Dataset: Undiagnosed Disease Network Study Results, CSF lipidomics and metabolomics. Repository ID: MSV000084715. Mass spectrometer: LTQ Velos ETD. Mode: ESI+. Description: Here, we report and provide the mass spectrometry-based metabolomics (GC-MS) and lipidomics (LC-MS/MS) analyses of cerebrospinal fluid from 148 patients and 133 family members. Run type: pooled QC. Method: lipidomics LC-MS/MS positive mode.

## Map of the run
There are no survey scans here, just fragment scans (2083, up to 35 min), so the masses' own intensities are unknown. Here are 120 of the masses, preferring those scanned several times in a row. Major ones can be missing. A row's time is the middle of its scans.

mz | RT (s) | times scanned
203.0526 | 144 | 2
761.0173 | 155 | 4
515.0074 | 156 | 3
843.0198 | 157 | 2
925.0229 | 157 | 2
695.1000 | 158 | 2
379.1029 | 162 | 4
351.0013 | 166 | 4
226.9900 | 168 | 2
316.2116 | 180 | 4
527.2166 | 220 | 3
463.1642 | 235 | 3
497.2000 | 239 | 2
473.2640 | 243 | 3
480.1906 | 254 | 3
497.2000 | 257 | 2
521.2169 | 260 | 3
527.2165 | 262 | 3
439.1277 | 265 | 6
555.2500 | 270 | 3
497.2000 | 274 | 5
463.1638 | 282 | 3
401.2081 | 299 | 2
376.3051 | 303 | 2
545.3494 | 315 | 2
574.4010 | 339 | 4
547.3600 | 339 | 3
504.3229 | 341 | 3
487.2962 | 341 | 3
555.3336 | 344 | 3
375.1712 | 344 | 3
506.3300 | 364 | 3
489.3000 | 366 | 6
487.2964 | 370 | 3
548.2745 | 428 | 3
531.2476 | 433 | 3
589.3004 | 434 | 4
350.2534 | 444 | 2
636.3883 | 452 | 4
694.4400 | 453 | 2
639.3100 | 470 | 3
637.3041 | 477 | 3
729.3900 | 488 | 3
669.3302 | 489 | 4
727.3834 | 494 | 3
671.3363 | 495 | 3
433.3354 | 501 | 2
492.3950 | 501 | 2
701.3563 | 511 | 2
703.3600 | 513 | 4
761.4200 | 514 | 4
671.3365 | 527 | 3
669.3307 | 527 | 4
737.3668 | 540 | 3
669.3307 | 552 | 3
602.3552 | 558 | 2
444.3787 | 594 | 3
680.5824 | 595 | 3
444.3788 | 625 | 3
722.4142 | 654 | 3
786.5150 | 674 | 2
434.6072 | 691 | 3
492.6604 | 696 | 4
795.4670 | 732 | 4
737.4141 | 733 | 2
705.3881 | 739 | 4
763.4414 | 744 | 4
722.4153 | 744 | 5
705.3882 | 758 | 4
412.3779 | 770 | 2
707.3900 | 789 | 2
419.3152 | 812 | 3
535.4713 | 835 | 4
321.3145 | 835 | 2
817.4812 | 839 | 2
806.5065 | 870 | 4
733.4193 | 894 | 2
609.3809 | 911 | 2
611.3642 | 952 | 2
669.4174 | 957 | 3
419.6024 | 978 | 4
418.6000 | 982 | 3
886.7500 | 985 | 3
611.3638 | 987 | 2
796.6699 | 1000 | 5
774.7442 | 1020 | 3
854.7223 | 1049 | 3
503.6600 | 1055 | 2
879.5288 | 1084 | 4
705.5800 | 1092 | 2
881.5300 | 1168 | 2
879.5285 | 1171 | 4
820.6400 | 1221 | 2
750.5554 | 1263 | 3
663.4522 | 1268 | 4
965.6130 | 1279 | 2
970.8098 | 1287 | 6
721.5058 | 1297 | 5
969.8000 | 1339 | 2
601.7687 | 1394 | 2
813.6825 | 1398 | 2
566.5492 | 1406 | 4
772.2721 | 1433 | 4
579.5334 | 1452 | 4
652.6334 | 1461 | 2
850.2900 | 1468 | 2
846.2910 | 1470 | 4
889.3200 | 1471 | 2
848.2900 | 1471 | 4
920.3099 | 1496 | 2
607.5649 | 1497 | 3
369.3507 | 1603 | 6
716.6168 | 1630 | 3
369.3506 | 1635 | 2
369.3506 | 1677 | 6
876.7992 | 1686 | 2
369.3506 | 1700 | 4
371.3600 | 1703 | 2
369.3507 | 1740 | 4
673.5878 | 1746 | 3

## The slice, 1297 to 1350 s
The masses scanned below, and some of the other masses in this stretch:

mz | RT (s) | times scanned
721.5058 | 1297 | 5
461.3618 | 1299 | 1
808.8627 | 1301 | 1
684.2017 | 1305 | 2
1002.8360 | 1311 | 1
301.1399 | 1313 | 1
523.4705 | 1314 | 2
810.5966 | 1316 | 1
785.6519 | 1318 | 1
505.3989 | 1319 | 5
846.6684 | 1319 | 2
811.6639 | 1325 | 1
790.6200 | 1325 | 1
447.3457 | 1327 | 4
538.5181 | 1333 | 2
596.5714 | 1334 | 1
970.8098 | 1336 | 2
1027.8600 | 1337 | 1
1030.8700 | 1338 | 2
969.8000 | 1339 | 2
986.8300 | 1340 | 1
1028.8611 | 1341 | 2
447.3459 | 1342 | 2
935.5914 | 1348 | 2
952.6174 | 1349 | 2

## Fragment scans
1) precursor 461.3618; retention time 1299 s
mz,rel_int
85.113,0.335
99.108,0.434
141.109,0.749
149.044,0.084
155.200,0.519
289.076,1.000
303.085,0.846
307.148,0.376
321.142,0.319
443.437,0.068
Ion formula C29H49O4+; adduct and structure open. A better scan would help confirm this. Much of the strong signal is not assigned to this ion.

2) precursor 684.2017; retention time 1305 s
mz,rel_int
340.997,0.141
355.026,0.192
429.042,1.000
Likely siloxane background ion. A better scan would help confirm this.

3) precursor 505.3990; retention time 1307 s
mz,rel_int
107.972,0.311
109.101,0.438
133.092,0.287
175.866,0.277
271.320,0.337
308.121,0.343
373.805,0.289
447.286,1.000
Ion formula probably C30H53N2O4+. A better scan would help confirm this. Much of the strong signal is not assigned to this ion.

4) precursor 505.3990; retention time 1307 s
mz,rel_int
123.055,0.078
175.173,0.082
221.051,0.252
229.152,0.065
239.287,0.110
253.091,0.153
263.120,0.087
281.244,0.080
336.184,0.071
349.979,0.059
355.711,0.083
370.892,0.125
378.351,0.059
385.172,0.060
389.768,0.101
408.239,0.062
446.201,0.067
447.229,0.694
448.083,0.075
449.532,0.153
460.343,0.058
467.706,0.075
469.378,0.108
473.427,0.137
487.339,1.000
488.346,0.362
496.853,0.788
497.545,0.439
Ion formula probably C30H53N2O4+. A better scan would help confirm this. Much of the strong signal is not assigned to this ion.

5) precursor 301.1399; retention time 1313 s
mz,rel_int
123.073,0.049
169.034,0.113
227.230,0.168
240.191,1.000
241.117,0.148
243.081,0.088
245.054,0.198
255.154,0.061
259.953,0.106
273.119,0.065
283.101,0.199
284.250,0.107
Ion formula C16H22NaO4+; adduct and structure open. This ion alone may not settle the call.

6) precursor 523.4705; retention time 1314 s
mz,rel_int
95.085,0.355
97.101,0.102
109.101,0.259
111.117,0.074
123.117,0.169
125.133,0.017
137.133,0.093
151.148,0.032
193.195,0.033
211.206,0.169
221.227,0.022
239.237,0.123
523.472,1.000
Ion formula probably C33H63O4+.
Assigned peaks:
- 95.085 C7H11+
- 97.101 C7H13+
- 109.101 C8H13+
- 111.117 C8H15+
- 123.117 C9H15+
- 125.133 C9H17+
- 137.133 C10H17+
- 151.148 C11H19+
- 193.195 C14H25+
- 211.206 C14H27O+
- 221.227 C16H29+
- 239.237 C16H31O+
- 523.472 C33H63O4+ precursor

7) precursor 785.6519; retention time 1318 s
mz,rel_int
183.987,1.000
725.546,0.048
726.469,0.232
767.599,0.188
Ion formula probably C45H90N2O6P+. A better scan would help confirm this.

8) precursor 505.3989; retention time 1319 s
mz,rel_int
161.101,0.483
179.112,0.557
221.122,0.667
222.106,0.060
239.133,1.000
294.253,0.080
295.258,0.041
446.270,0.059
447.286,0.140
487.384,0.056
Ion formula probably C30H53N2O4+. A better scan would help confirm this.

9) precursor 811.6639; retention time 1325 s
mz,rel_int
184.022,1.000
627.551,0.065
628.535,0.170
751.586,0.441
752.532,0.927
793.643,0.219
Ion formula probably C47H92N2O6P+. A better scan would help confirm this. Much of the strong signal is not assigned to this ion.

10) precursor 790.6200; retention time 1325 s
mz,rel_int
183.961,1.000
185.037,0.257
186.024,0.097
Ion formula probably C44H87NO8P+. What was isolated is the M+2 isotope of that ion.

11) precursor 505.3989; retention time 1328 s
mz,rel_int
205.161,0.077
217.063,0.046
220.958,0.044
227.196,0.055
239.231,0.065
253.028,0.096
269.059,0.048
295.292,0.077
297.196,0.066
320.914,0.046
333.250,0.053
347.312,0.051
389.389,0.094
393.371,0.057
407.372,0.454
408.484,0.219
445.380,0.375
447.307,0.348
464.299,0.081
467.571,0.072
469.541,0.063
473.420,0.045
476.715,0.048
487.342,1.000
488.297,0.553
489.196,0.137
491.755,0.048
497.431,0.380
Ion formula probably C30H53N2O4+. A better scan would help confirm this.

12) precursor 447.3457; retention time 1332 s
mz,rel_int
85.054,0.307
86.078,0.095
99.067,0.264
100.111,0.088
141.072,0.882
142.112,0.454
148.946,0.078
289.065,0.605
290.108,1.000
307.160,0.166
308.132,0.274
Ion formula probably C28H47O4+. A better scan would help confirm this. Much of the strong signal is not assigned to this ion.

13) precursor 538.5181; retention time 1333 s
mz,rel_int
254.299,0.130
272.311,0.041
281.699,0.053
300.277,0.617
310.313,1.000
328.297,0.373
Ion C34H68NO3+, likely [M+H]+ of C34H67NO3; structure open.
Assigned peaks:
- 310.313 C20H40NO+
Chance of each structure for C34H67NO3 [M+H]+:
- 20-(tetradecanoylamino)icosanoic acid, CCCCCCCCCCCCCC(=O)NCCCCCCCCCCCCCCCCCCCC(=O)O: 20%
- not listed: 80%

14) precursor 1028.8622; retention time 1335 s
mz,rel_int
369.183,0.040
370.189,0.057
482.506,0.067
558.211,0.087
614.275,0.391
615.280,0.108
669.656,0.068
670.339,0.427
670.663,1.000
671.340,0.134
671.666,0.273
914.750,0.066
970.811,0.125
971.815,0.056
Ion formula probably C67H114NO6+. A better scan would help confirm this.

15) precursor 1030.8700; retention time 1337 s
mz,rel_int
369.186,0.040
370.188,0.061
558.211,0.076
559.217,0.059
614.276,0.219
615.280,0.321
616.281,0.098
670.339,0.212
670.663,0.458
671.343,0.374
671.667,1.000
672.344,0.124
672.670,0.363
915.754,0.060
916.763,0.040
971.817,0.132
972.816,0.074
Ion formula probably C67H114NO6+. What was isolated is the M+2 isotope of that ion.

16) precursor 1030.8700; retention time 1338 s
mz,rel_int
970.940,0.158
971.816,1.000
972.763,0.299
Ion formula probably C67H114NO6+.

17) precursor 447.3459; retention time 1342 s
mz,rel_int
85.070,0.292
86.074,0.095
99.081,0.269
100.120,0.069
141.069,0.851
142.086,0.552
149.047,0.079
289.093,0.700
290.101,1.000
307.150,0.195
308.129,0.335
Ion formula probably C28H47O4+. A better scan would help confirm this. Much of the strong signal is not assigned to this ion.

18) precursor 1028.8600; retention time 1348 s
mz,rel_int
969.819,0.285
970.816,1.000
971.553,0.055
Ion formula probably C67H114NO6+. A better scan would help confirm this.
Assigned peaks:
- 970.816 C64H108NO5+ (loss of C3H6O)

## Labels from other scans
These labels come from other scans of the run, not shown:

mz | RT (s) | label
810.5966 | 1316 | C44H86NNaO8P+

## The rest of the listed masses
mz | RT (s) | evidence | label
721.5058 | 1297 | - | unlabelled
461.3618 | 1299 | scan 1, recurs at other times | probably C29H49O4+ (the spectrum may be mixed) (perhaps background, or a peak's tail)
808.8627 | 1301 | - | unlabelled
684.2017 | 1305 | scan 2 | probably a siloxane background ion
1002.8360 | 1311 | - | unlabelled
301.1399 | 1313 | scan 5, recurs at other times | probably C16H22NaO4+ (perhaps background, or a peak's tail)
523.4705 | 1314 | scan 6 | tentatively C33H63O4+
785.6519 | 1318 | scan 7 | tentatively C45H90N2O6P+
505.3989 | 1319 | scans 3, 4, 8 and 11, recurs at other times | tentatively C30H53N2O4+ (the spectrum may be mixed) (perhaps background, or a peak's tail)
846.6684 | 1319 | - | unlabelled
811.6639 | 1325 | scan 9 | tentatively C47H92N2O6P+ (the spectrum may be mixed)
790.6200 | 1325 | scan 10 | perhaps an isotope peak of C44H87NO8P+
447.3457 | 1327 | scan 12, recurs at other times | tentatively C28H47O4+ (the spectrum may be mixed) (perhaps background, or a peak's tail)
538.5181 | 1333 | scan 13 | probably C34H67NO3 [M+H]+
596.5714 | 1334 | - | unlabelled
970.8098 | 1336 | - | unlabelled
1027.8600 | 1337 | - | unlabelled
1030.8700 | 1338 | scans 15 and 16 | perhaps an isotope peak of C67H114NO6+
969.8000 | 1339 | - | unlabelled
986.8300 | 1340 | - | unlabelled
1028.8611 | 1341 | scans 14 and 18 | tentatively C67H114NO6+
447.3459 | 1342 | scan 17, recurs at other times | tentatively C28H47O4+ (the spectrum may be mixed) (perhaps background, or a peak's tail)
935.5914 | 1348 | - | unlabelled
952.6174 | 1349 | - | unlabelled